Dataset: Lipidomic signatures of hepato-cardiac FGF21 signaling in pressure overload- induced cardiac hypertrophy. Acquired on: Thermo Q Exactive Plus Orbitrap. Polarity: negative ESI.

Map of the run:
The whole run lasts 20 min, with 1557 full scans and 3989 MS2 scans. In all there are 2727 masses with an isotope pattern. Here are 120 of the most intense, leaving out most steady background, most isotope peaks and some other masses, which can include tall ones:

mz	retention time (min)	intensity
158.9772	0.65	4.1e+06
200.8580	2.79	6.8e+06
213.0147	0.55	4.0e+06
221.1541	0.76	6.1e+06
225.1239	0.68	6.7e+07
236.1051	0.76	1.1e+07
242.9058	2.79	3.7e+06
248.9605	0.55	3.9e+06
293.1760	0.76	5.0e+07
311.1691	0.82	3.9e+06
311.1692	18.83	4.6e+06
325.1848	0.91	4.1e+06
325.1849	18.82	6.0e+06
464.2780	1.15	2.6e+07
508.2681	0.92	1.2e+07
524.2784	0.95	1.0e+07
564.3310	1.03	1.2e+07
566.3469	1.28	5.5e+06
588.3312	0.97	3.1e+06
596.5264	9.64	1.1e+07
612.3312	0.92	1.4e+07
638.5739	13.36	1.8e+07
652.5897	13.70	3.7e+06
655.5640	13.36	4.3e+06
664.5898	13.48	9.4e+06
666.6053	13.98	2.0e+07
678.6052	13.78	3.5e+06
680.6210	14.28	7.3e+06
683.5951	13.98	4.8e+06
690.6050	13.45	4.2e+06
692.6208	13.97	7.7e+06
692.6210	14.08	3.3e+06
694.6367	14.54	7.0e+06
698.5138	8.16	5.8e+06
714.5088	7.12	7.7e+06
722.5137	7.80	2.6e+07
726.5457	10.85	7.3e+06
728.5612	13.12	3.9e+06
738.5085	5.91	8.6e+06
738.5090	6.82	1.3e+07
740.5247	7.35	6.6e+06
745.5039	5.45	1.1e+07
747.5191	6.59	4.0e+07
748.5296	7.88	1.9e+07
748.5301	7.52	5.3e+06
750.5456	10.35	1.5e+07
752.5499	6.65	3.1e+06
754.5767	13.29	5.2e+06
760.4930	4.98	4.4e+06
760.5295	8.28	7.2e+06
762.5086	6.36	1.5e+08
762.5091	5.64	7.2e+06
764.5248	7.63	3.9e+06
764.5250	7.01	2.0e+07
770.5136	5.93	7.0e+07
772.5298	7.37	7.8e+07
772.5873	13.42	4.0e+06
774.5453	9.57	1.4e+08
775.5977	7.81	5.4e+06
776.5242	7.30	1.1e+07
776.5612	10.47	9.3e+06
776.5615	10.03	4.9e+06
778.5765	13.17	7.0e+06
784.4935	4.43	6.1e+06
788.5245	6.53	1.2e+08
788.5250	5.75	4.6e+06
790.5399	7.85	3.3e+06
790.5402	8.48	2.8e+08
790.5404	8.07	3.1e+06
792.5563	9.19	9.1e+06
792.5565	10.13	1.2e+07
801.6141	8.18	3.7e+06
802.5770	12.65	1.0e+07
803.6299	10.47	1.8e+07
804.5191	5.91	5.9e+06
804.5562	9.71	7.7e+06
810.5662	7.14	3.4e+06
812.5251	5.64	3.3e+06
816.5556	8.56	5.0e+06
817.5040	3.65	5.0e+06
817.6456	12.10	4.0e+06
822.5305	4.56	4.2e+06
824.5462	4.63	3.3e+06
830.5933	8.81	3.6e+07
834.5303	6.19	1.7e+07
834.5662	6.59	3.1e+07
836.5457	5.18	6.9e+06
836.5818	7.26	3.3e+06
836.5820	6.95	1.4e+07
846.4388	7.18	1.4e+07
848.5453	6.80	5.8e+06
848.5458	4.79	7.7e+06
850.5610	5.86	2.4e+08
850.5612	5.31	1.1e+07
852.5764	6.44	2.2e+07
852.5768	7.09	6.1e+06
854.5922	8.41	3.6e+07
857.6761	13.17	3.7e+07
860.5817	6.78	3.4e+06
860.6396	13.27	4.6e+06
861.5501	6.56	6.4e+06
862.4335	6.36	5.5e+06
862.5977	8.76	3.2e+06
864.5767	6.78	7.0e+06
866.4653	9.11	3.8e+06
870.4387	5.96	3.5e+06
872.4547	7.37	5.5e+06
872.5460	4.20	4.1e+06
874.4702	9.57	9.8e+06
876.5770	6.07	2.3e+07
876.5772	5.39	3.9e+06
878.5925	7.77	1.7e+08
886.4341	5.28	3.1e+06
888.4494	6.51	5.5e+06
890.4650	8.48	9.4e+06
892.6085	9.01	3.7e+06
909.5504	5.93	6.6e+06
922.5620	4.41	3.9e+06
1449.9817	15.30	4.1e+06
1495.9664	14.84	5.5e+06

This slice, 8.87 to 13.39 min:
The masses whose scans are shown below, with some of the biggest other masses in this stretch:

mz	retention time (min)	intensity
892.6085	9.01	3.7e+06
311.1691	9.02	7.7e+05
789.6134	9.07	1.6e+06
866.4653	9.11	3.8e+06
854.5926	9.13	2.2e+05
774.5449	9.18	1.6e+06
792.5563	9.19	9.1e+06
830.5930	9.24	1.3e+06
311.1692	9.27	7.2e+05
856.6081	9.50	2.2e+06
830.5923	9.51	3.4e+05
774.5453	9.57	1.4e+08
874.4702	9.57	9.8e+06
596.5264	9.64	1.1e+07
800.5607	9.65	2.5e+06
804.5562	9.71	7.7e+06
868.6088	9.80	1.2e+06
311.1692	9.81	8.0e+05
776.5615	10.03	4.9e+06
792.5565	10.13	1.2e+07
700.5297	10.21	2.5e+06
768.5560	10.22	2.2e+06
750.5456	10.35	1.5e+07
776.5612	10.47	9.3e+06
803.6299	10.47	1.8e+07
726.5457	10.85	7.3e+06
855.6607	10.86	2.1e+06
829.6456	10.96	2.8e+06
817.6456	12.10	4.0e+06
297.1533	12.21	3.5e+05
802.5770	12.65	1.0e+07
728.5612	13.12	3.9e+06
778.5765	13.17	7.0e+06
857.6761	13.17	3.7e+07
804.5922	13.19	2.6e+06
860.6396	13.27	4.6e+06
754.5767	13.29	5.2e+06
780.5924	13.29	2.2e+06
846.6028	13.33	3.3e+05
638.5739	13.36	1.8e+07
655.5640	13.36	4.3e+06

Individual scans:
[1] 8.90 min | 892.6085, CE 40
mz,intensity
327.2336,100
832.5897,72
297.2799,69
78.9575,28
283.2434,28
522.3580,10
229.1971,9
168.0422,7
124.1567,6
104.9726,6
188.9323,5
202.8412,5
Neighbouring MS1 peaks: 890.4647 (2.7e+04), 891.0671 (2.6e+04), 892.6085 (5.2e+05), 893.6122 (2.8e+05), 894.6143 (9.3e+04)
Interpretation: Lipid: PC 19:0_22:6 (C49H86NO8P, [M+HCOO]-). Chain lengths come from the fragments; sn-positions and double-bond positions are open.
Peak formulas, by exact mass: 522.3580 = C33H48NO4-; 327.2336 = C22H31O2-; 297.2799 = C19H37O2-; 283.2434 = C21H31-; 168.0422 = C4H11NO4P-

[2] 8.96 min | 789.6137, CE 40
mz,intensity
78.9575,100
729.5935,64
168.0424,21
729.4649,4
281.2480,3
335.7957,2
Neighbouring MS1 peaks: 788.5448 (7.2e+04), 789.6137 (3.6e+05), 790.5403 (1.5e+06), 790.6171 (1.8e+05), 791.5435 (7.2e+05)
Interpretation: Lipid: SM 37:1;O2 (C42H85N2O6P, [M+HCOO]-).
Peak formulas, by exact mass: 168.0424 = C4H11NO4P-

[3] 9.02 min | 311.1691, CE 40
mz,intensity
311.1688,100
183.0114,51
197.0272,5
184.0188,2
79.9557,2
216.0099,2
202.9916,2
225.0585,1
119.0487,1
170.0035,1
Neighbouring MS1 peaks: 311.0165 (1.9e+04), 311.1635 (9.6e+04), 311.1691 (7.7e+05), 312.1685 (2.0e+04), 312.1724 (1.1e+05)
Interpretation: Likely formula C17H28O3S ([M-H]-, ion C17H27O3S-). Class: Benzene and substituted derivatives.
Candidates for C17H28O3S [M-H]-, with the chance of each: 0.13 4-undecan-3-ylbenzenesulfonic acid, CCCCCCCCC(CC)c1ccc(S(=O)(=O)O)cc1; 0.11 4-undecan-6-ylbenzenesulfonic acid, CCCCCC(CCCCC)c1ccc(S(=O)(=O)O)cc1; 0.07 C11-LAS, CCCCCCC(CCCC)c1ccc(S(=O)(=O)O)cc1; 0.07 4-undecan-2-ylbenzenesulfonic acid, CCCCCCCCCC(C)c1ccc(S(=O)(=O)O)cc1; 0.62 something else
Peak formulas, by exact mass: 311.1688 = C17H27O3S- precursor; 197.0272 = C9H9O3S-; 183.0114 = C8H7O3S-

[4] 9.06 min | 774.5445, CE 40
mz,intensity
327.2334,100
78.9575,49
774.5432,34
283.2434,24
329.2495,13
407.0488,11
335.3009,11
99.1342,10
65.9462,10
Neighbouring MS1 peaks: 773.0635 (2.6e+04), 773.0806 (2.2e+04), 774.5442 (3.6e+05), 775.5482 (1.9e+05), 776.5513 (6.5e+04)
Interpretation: Likely formula C45H78NO7P ([M-H]-, ion C45H77NO7P-). Class: Glycerophospholipids.
Peak formulas, by exact mass: 774.5432 = C45H77NO7P- precursor; 327.2334 = C22H31O2-; 283.2434 = C21H31-

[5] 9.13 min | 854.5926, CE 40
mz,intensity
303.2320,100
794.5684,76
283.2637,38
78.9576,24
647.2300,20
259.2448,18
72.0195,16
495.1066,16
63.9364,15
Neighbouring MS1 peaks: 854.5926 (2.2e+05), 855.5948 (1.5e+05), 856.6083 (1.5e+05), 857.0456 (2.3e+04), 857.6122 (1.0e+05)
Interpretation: phosphatidylcholine; PC 18:0_20:4; C46H84NO8P; [M+HCOO]-.
Peak formulas, by exact mass: 794.5684 = C45H81NO8P- (C2H4O2 lost); 303.2320 = C20H31O2-; 283.2637 = C18H35O2-

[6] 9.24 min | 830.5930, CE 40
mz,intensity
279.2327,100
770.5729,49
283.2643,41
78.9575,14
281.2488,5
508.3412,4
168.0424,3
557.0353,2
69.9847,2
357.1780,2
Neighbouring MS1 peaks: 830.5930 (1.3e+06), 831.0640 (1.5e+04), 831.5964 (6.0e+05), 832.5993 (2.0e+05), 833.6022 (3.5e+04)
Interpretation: Lipid: PC 18:0_18:2 (C44H84NO8P, [M+HCOO]-).
Peak formulas, by exact mass: 508.3412 = C25H51NO7P-; 283.2643 = C18H35O2-; 281.2488 = C18H33O2-; 279.2327 = C18H31O2-

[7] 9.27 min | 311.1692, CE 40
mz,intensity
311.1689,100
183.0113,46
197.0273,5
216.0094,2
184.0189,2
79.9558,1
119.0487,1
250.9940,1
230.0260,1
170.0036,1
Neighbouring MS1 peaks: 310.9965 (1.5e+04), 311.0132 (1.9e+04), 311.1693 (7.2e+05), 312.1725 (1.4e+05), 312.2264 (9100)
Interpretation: Likely formula C17H28O3S ([M-H]-, ion C17H27O3S-). Class: Benzene and substituted derivatives.
Candidates for C17H28O3S [M-H]-, with the chance of each: 0.13 4-undecan-3-ylbenzenesulfonic acid, CCCCCCCCC(CC)c1ccc(S(=O)(=O)O)cc1; 0.11 4-undecan-6-ylbenzenesulfonic acid, CCCCCC(CCCCC)c1ccc(S(=O)(=O)O)cc1; 0.07 C11-LAS, CCCCCCC(CCCC)c1ccc(S(=O)(=O)O)cc1; 0.07 4-undecan-2-ylbenzenesulfonic acid, CCCCCCCCCC(C)c1ccc(S(=O)(=O)O)cc1; 0.62 something else
Peak formulas, by exact mass: 311.1689 = C17H27O3S- precursor; 197.0273 = C9H9O3S-; 183.0113 = C8H7O3S-

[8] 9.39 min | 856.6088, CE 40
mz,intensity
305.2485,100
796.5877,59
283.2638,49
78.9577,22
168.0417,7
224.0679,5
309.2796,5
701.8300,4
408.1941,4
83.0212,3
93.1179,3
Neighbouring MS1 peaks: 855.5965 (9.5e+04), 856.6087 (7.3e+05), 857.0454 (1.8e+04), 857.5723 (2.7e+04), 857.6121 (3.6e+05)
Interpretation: [M+HCOO]- of PC 18:0_20:3, C46H86NO8P (rule-based lipid annotation).
Peak formulas, by exact mass: 796.5877 = C45H83NO8P- (C2H4O2 lost); 309.2796 = C20H37O2-; 305.2485 = C20H33O2-; 283.2638 = C18H35O2-

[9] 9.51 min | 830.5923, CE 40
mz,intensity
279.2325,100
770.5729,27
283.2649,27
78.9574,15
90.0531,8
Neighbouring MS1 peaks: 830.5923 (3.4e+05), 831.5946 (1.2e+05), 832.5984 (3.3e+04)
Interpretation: phosphatidylcholine; PC 18:0_18:2; C44H84NO8P; [M+HCOO]-. Double-bond positions are not determined.
Peak formulas, by exact mass: 283.2649 = C18H35O2-; 279.2325 = C18H31O2-

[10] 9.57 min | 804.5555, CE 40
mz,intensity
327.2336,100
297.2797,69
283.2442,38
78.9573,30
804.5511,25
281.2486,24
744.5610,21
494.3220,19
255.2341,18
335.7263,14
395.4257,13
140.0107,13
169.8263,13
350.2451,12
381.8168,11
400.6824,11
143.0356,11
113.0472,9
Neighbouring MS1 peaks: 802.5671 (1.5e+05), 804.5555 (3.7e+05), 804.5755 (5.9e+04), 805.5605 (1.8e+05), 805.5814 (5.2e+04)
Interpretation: [M-H]- of PE 19:0_22:6, C46H80NO8P (rule-based lipid annotation).
Peak formulas, by exact mass: 804.5511 = C46H79NO8P- precursor; 395.4257 = C27H55O-; 350.2451 = C21H34O4-•; 327.2336 = C22H31O2-; 297.2797 = C19H37O2-; 281.2486 = C18H33O2-; 143.0356 = C6H7O4-; 140.0107 = C2H7NO4P-

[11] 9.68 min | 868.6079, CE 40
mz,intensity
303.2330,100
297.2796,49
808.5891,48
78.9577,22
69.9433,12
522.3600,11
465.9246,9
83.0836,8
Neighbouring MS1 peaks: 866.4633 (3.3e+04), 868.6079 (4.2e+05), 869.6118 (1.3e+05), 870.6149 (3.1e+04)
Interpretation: The fragments point to phosphatidylcholine: PC 19:0_20:4, C47H86NO8P, [M+HCOO]-. Chain lengths come from the fragments; sn-positions and double-bond positions are open.
Peak formulas, by exact mass: 303.2330 = C20H31O2-; 297.2796 = C19H37O2-

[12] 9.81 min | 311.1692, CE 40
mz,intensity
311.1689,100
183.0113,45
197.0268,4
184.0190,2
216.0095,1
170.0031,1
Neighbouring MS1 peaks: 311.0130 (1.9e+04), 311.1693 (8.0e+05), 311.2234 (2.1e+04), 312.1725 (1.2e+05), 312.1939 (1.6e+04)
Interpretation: Likely formula C17H28O3S ([M-H]-, ion C17H27O3S-). Class: Benzene and substituted derivatives.
Candidates for C17H28O3S [M-H]-, with the chance of each: 0.13 4-undecan-3-ylbenzenesulfonic acid, CCCCCCCCC(CC)c1ccc(S(=O)(=O)O)cc1; 0.11 4-undecan-6-ylbenzenesulfonic acid, CCCCCC(CCCCC)c1ccc(S(=O)(=O)O)cc1; 0.07 C11-LAS, CCCCCCC(CCCC)c1ccc(S(=O)(=O)O)cc1; 0.07 4-undecan-2-ylbenzenesulfonic acid, CCCCCCCCCC(C)c1ccc(S(=O)(=O)O)cc1; 0.62 something else
Peak formulas, by exact mass: 311.1689 = C17H27O3S- precursor; 197.0268 = C9H9O3S-; 183.0113 = C8H7O3S-

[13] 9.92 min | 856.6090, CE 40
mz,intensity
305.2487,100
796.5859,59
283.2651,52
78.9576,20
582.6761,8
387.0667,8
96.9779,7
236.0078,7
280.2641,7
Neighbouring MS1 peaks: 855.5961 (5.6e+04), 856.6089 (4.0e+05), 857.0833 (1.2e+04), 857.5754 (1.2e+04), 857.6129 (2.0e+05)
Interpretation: [M+HCOO]- of PC 18:0_20:3, C46H86NO8P (rule-based lipid annotation).
Peak formulas, by exact mass: 796.5859 = C45H83NO8P- (C2H4O2 lost); 305.2487 = C20H33O2-; 280.2641 = C18H34NO-

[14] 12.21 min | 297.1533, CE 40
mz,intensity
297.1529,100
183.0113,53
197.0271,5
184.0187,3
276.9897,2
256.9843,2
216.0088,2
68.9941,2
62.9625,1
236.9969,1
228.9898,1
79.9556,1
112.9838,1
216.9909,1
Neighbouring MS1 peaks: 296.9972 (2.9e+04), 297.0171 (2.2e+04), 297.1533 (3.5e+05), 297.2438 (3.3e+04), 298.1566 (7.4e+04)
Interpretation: Likely formula C16H26O3S ([M-H]-, ion C16H25O3S-). The call may need more than this one scan.
Peak formulas, by exact mass: 297.1529 = C16H25O3S- precursor; 197.0271 = C9H9O3S-; 183.0113 = C8H7O3S-

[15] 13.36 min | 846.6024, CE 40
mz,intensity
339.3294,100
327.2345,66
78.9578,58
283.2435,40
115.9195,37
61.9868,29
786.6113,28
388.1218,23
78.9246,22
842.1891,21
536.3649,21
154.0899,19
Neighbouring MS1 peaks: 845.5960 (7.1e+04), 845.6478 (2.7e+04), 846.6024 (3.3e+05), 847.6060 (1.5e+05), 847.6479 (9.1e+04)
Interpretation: The ion is C49H85NO8P-. A better scan would help confirm this.

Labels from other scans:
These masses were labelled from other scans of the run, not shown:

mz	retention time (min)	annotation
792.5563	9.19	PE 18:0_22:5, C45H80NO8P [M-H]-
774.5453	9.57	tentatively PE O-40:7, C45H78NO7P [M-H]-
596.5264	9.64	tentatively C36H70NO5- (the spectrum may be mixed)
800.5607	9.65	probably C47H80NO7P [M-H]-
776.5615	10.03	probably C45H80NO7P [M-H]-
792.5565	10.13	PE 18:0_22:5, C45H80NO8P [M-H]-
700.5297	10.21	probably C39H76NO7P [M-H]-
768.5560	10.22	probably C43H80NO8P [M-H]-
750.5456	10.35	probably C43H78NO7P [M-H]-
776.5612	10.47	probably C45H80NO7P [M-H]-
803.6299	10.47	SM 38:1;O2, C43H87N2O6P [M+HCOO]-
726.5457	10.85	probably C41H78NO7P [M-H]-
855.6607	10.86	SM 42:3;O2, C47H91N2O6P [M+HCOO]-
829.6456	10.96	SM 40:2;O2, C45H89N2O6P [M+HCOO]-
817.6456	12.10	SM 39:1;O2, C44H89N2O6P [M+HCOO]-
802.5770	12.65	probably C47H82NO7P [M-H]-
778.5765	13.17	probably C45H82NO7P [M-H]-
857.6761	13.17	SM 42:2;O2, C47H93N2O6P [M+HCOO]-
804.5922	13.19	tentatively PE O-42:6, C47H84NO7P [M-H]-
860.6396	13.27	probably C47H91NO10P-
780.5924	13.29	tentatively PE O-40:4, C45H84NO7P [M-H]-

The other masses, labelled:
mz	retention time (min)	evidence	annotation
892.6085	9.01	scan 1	PC 19:0_22:6, C49H86NO8P [M+HCOO]-
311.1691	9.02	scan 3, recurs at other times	probably C17H28O3S [M-H]- (perhaps background, or a peak's tail)
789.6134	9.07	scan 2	SM 37:1;O2, C42H85N2O6P [M+HCOO]-
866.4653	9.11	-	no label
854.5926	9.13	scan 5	PC 18:0_20:4, C46H84NO8P [M+HCOO]-
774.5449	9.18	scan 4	probably C45H78NO7P [M-H]-
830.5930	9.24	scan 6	PC 18:0_18:2, C44H84NO8P [M+HCOO]-
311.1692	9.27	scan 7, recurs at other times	probably C17H28O3S [M-H]- (perhaps background, or a peak's tail)
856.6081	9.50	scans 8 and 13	PC 18:0_20:3, C46H86NO8P [M+HCOO]-
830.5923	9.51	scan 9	PC 18:0_18:2, C44H84NO8P [M+HCOO]-
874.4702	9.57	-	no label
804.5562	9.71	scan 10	PE 19:0_22:6, C46H80NO8P [M-H]-
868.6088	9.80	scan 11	PC 19:0_20:4, C47H86NO8P [M+HCOO]-
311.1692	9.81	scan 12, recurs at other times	probably C17H28O3S [M-H]- (perhaps background, or a peak's tail)
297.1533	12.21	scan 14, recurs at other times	probably C16H26O3S [M-H]- (perhaps background, or a peak's tail)
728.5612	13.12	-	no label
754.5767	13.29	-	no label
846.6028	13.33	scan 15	probably C49H85NO8P-
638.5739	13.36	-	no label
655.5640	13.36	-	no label